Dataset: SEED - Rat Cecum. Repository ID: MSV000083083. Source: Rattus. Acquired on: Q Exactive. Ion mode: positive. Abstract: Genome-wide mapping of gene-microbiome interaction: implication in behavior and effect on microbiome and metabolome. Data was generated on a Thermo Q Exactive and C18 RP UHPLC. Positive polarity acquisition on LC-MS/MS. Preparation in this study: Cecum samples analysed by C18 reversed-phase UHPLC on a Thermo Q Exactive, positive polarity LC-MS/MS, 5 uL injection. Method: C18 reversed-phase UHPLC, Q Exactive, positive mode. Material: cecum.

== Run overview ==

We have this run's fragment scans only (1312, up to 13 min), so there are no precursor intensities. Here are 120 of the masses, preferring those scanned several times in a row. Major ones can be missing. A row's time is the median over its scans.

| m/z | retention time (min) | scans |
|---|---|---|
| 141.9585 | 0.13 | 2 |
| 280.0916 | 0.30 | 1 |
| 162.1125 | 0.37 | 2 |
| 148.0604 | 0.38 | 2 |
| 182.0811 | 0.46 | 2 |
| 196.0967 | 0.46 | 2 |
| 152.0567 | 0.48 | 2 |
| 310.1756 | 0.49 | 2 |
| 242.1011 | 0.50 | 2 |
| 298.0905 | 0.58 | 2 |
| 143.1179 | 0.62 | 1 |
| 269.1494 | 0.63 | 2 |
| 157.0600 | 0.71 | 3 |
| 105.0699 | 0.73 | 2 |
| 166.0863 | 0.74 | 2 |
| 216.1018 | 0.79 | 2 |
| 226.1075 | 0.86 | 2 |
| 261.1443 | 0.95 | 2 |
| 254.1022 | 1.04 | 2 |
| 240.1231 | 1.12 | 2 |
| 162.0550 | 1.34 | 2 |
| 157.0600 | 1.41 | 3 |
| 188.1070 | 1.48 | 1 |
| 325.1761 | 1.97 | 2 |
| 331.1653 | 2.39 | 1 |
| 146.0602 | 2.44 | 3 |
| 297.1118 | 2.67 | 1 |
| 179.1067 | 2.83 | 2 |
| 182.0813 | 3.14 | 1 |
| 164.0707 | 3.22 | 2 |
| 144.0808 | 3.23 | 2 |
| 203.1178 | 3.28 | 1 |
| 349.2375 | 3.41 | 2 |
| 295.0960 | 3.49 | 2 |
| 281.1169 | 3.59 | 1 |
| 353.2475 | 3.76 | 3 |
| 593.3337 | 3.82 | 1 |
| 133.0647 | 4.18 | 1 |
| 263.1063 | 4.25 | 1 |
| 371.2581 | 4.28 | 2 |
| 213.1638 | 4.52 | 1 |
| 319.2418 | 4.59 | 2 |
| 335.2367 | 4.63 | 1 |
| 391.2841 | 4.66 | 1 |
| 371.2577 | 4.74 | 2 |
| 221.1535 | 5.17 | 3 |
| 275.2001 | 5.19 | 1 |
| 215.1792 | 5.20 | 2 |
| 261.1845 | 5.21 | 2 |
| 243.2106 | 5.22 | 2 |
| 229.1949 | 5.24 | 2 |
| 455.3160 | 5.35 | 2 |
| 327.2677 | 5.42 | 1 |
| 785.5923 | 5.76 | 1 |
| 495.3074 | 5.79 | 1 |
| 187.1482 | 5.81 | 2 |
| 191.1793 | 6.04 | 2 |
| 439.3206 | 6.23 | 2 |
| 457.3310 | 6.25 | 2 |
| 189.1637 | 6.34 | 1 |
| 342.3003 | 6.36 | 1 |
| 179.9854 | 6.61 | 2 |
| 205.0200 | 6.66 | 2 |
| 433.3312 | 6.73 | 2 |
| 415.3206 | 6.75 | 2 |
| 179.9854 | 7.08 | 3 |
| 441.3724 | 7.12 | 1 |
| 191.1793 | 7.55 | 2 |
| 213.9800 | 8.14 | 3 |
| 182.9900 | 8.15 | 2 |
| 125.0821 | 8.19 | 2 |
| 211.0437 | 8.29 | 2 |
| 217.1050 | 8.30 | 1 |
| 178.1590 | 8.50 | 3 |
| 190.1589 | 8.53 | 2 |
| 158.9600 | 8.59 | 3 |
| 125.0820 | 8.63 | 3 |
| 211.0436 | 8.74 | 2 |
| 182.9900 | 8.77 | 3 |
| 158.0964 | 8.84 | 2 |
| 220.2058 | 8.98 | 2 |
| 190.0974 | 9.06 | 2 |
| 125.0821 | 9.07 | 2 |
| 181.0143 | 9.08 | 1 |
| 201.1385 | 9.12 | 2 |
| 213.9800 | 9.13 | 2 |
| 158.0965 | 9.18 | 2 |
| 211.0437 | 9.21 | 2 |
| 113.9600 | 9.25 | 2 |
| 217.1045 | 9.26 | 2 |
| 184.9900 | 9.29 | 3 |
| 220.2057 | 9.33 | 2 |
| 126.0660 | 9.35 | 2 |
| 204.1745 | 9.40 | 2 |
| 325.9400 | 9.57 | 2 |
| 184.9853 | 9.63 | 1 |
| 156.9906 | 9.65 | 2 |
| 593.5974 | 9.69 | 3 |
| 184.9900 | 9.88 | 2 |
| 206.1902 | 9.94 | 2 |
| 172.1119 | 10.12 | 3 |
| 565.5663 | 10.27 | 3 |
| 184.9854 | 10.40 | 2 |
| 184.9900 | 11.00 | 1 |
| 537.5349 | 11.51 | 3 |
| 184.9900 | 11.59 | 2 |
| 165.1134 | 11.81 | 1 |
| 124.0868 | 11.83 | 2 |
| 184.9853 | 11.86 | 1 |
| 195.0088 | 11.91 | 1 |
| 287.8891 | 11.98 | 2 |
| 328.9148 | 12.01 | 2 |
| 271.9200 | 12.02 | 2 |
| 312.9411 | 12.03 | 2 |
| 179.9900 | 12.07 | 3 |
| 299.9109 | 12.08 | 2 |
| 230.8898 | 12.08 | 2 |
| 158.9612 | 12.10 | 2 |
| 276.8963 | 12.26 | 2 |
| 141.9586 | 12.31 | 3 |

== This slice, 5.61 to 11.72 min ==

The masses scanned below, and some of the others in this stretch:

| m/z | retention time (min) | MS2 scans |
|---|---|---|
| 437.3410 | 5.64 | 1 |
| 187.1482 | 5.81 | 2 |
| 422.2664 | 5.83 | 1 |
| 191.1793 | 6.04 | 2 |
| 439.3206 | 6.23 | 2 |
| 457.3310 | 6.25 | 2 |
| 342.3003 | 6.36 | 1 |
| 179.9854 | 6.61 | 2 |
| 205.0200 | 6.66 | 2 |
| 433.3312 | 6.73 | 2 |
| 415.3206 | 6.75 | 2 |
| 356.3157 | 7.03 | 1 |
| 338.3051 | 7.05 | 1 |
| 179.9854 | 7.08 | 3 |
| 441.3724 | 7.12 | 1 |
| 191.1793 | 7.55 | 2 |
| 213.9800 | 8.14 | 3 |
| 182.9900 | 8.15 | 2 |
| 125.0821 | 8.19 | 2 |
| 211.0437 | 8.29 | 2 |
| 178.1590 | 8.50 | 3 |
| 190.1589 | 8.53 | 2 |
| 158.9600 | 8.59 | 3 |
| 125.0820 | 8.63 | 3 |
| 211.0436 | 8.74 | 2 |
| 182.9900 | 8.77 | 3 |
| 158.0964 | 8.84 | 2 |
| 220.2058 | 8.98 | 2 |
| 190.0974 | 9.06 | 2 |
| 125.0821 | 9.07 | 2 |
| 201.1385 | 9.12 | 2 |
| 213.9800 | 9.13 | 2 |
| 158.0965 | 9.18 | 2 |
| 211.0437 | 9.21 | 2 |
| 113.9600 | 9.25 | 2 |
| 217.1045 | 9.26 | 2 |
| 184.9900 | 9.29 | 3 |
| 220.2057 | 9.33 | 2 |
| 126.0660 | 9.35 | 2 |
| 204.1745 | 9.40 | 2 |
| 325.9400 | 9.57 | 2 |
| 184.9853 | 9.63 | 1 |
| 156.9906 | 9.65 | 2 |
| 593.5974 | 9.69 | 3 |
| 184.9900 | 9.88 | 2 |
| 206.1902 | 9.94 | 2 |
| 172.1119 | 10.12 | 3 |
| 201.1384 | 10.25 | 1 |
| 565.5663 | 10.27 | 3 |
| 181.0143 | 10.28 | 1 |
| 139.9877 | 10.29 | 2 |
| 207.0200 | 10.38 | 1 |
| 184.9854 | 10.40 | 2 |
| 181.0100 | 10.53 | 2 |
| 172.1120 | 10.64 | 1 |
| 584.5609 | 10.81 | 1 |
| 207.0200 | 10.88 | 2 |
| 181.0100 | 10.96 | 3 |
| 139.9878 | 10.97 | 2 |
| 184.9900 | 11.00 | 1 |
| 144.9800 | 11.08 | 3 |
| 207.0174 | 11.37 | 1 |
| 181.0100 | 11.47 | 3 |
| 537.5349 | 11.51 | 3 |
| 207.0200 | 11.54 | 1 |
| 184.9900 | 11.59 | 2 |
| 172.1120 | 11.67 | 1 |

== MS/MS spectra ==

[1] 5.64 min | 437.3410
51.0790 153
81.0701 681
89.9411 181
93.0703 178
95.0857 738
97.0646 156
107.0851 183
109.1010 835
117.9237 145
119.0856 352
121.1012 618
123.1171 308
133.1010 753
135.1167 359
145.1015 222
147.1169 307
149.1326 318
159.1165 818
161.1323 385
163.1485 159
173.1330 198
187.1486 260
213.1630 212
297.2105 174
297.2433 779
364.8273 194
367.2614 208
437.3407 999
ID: Ion formula C30H45O2+; adduct and structure open. (p = 0.99).
Assigned peaks: 81.0701 = C6H9+; 93.0703 = C7H9+; 95.0857 = C7H11+; 97.0646 = C6H9O+; 107.0851 = C8H11+; 109.1010 = C8H13+; 119.0856 = C9H11+; 121.1012 = C9H13+; 123.1171 = C9H15+; 133.1010 = C10H13+; 135.1167 = C10H15+; 145.1015 = C11H13+; 147.1169 = C11H15+; 149.1326 = C11H17+; 159.1165 = C12H15+; 161.1323 = C12H17+; 163.1485 = C12H19+; 173.1330 = C13H17+; 187.1486 = C14H19+; 213.1630 = C16H21+; 437.3407 = precursor

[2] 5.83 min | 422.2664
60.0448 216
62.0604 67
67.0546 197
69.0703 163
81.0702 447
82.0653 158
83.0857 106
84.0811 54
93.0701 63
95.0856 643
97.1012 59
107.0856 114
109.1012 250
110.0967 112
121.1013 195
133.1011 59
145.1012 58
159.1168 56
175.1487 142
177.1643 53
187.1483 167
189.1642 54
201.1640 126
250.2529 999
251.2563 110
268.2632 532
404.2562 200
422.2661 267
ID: Ion formula probably C20H41NO6P+. (p = 0.69).
Assigned peaks: 60.0448 = C2H6NO+; 62.0604 = C2H8NO+; 67.0546 = C5H7+; 69.0703 = C5H9+; 81.0702 = C6H9+; 82.0653 = C5H8N+; 83.0857 = C6H11+; 84.0811 = C5H10N+; 93.0701 = C7H9+; 95.0856 = C7H11+; 97.1012 = C7H13+; 107.0856 = C8H11+; 109.1012 = C8H13+; 110.0967 = C7H12N+; 121.1013 = C9H13+; 133.1011 = C10H13+; 145.1012 = C11H13+; 159.1168 = C12H15+; 175.1487 = C13H19+; 177.1643 = C13H21+; 187.1483 = C14H19+; 189.1642 = C14H21+; 201.1640 = C15H21+; 250.2529 = C17H32N+; 268.2632 = C17H34NO+; 404.2562 = C20H39NO5P+; 422.2661 = precursor

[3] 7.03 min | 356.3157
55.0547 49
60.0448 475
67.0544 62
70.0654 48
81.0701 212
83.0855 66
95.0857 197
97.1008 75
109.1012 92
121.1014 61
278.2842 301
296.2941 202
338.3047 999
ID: Probably Cer 21:1;O2, C21H41NO3, as [M+H]+. (p = 0.90).
Assigned peaks: 55.0547 = C4H7+; 60.0448 = C2H6NO+; 67.0544 = C5H7+; 70.0654 = C4H8N+; 81.0701 = C6H9+; 83.0855 = C6H11+; 95.0857 = C7H11+; 97.1008 = C7H13+; 109.1012 = C8H13+; 121.1014 = C9H13+; 278.2842 = C19H36N+; 296.2941 = C19H38NO+; 338.3047 = C21H40NO2+

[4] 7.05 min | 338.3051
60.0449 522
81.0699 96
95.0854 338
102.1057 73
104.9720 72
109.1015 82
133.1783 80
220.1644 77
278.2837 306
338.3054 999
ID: Elutes with scan 3, and the two masses fit one molecule, C21H41NO3, as [M+H]+ there and [M+H-H2O]+ here. So this ion is probably C21H40NO2+.
Assigned peaks: 60.0449 = C2H6NO+; 81.0699 = C6H9+; 95.0854 = C7H11+; 109.1015 = C8H13+; 278.2837 = C19H36N+; 338.3054 = precursor

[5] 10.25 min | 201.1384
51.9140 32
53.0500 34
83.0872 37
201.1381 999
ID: Ion formula C13H17N2+; adduct and structure open. This scan alone may not settle the call.

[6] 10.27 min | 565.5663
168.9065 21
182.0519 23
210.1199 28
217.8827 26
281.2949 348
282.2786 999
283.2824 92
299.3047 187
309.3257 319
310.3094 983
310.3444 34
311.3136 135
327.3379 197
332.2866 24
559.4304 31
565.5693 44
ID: Likely N-[2-(hexadecanoylamino)ethyl]octadecanamide, CCCCCCCCCCCCCCCCCC(=O)NCCNC(=O)CCCCCCCCCCCCCCC or a close isomer (C36H72N2O2, [M+H]+). (p = 0.73). Class: Fatty Acyls.
Assigned peaks: 281.2949 = C18H37N2+; 282.2786 = C18H36NO+; 299.3047 = C18H39N2O+; 309.3257 = C20H41N2+; 310.3094 = C20H40NO+; 327.3379 = C20H43N2O+; 565.5693 = precursor

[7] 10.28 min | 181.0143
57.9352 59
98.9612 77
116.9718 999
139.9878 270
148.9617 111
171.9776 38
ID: Likely inorganic or metal-containing ion. (p = 0.80)

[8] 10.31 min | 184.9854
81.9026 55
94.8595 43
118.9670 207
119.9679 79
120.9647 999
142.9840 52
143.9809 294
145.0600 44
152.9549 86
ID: Likely inorganic or metal-containing ion. (p = 0.80)

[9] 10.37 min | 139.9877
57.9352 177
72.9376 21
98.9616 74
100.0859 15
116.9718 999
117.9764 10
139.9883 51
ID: Likely inorganic or metal-containing ion. (p = 0.80)

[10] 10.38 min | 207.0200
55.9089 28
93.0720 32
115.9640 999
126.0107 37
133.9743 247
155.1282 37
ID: Likely inorganic or metal-containing ion. This scan alone may not settle the call. (p = 0.78)

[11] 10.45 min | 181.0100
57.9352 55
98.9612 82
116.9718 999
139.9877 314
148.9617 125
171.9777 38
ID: Likely inorganic or metal-containing ion. (p = 0.80)

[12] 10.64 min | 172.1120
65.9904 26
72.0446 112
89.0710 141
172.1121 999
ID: Ion formula probably C12H14N+. This scan alone may not settle the call.

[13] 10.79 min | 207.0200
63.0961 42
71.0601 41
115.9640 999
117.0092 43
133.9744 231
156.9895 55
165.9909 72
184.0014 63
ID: Likely inorganic or metal-containing ion. This scan alone may not settle the call. (p = 0.78)

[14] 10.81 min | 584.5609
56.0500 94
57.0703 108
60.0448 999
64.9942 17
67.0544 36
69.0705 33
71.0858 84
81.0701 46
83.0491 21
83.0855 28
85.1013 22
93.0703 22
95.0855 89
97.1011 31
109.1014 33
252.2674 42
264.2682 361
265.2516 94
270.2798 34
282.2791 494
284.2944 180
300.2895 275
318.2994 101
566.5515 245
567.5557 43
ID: Likely formula C36H73NO4 ([M+H]+, ion C36H74NO4+). (p = 0.99).
Assigned peaks: 56.0500 = C3H6N+; 57.0703 = C4H9+; 60.0448 = C2H6NO+; 71.0858 = C5H11+; 81.0701 = C6H9+; 95.0855 = C7H11+; 264.2682 = C18H34N+; 265.2516 = C18H33O+; 282.2791 = C18H36NO+; 284.2944 = C18H38NO+; 300.2895 = C18H38NO2+; 318.2994 = C18H40NO3+; 566.5515 = C36H72NO3+

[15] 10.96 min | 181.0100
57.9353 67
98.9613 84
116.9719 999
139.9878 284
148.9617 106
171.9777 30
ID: Likely inorganic or metal-containing ion. (p = 0.80)

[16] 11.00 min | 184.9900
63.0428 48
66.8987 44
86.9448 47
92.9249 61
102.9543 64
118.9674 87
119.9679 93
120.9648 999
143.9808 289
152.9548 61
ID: Likely inorganic or metal-containing ion. (p = 0.80)

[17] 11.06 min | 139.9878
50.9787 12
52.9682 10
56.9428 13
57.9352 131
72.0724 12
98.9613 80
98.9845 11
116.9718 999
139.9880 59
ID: Likely inorganic or metal-containing ion. (p = 0.80)

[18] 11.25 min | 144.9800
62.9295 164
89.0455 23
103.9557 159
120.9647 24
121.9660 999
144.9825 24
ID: Likely inorganic or metal-containing ion. This scan alone may not settle the call. (p = 0.78)

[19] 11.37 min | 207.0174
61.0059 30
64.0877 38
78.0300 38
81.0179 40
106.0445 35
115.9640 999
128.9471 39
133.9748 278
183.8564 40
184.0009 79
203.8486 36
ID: Likely inorganic or metal-containing ion. (p = 0.80)

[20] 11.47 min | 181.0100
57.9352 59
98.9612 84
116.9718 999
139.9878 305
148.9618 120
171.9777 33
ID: Likely inorganic or metal-containing ion. (p = 0.80)

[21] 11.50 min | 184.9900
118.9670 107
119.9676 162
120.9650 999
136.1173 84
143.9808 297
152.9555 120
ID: Likely inorganic or metal-containing ion. (p = 0.80)

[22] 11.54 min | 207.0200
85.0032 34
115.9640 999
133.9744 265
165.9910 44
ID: Likely inorganic or metal-containing ion. (p = 0.80)

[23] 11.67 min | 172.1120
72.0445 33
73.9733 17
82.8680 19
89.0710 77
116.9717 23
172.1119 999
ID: Ion formula probably C12H14N+.

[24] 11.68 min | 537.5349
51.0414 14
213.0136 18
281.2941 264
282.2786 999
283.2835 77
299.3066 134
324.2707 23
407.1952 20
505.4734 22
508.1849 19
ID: [M+H]+ of C34H68N2O2; a weak lead is N-[2-(hexadecanoylamino)ethyl]hexadecanamide, CCCCCCCCCCCCCCCC(=O)NCCNC(=O)CCCCCCCCCCCCCCC or something close to it. (p = 0.68). Class: Fatty Acyls.
Assigned peaks: 281.2941 = C18H37N2+; 282.2786 = C18H36NO+; 299.3066 = C18H39N2O+

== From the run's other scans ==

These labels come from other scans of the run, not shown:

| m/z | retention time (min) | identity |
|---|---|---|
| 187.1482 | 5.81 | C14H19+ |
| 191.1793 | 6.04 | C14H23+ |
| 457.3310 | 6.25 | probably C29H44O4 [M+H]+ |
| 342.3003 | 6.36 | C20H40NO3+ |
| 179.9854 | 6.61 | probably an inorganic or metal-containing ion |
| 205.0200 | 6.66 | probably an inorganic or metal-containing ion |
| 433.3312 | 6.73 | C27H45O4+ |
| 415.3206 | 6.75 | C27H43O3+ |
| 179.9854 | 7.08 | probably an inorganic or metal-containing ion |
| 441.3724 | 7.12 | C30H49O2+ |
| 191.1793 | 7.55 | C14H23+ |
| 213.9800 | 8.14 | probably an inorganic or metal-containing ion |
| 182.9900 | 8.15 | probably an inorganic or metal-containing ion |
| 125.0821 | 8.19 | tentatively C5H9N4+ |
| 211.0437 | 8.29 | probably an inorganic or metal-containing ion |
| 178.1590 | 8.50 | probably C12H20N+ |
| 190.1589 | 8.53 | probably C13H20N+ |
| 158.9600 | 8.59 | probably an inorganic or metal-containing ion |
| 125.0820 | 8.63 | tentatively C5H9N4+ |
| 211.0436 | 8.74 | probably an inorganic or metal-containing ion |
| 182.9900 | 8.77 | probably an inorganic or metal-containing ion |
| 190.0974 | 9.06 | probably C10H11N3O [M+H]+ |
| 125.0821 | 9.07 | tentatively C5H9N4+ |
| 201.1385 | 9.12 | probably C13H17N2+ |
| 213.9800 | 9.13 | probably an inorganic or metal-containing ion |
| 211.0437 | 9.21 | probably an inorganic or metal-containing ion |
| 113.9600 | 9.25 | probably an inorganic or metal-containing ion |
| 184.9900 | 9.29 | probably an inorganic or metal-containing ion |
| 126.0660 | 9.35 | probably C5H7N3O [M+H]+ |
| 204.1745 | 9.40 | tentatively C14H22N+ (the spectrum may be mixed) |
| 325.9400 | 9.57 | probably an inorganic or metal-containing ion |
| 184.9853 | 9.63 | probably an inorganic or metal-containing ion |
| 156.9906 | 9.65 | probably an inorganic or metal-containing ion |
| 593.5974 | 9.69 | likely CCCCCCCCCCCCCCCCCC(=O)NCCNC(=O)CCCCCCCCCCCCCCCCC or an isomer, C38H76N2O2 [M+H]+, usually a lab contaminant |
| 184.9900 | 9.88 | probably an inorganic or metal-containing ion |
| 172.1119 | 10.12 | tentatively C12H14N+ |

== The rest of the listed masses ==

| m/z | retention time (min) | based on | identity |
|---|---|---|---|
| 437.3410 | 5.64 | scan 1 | C30H45O2+ |
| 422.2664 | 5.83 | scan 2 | tentatively C20H41NO6P+ |
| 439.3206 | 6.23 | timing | probably [M+H-H2O]+ of the molecule that gives 457.3310 (C29H44O4) |
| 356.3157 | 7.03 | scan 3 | likely Cer 21:1;O2, C21H41NO3 [M+H]+ |
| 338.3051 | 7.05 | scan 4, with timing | probably [M+H-H2O]+ of the molecule that gives 356.3157 (likely Cer 21:1;O2) |
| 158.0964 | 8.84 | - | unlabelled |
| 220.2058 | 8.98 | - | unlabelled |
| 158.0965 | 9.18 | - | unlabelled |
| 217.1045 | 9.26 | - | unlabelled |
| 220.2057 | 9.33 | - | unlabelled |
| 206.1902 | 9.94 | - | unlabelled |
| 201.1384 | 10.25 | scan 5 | probably C13H17N2+ |
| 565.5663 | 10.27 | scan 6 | likely N-[2-(hexadecanoylamino)ethyl]octadecanamide or an isomer, C36H72N2O2 [M+H]+, usually a lab contaminant |
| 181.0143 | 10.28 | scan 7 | probably an inorganic or metal-containing ion |
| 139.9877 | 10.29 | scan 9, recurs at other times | probably an inorganic or metal-containing ion (perhaps background, or a peak's tail) |
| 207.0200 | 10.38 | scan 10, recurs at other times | probably an inorganic or metal-containing ion (perhaps background, or a peak's tail) |
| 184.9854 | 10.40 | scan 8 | probably an inorganic or metal-containing ion |
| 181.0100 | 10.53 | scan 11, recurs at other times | probably an inorganic or metal-containing ion (perhaps background, or a peak's tail) |
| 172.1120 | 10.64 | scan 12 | tentatively C12H14N+ |
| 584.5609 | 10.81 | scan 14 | probably C36H73NO4 [M+H]+ |
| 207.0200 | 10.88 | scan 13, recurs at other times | probably an inorganic or metal-containing ion (perhaps background, or a peak's tail) |
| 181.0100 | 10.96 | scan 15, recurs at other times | probably an inorganic or metal-containing ion (perhaps background, or a peak's tail) |
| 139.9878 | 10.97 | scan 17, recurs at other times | probably an inorganic or metal-containing ion (perhaps background, or a peak's tail) |
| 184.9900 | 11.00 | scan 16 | probably an inorganic or metal-containing ion |
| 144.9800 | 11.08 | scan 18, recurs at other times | probably an inorganic or metal-containing ion (perhaps background, or a peak's tail) |
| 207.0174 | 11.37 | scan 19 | probably an inorganic or metal-containing ion |
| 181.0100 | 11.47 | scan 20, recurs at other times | probably an inorganic or metal-containing ion (perhaps background, or a peak's tail) |
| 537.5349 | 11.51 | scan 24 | tentatively N-[2-(hexadecanoylamino)ethyl]hexadecanamide or an isomer, C34H68N2O2 [M+H]+, usually a lab contaminant |
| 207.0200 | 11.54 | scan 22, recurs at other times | probably an inorganic or metal-containing ion (perhaps background, or a peak's tail) |
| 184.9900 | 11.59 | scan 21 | probably an inorganic or metal-containing ion |
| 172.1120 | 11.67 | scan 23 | tentatively C12H14N+ |

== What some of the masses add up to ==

- At 6.25 min, 2 masses probably come from one molecule, C29H44O4: 457.3310 [M+H]+ and 439.3206 [M+H-H2O]+.
- At 7.03 min, 2 masses probably come from one molecule, likely Cer 21:1;O2 (C21H41NO3): 356.3157 [M+H]+ and 338.3051 [M+H-H2O]+.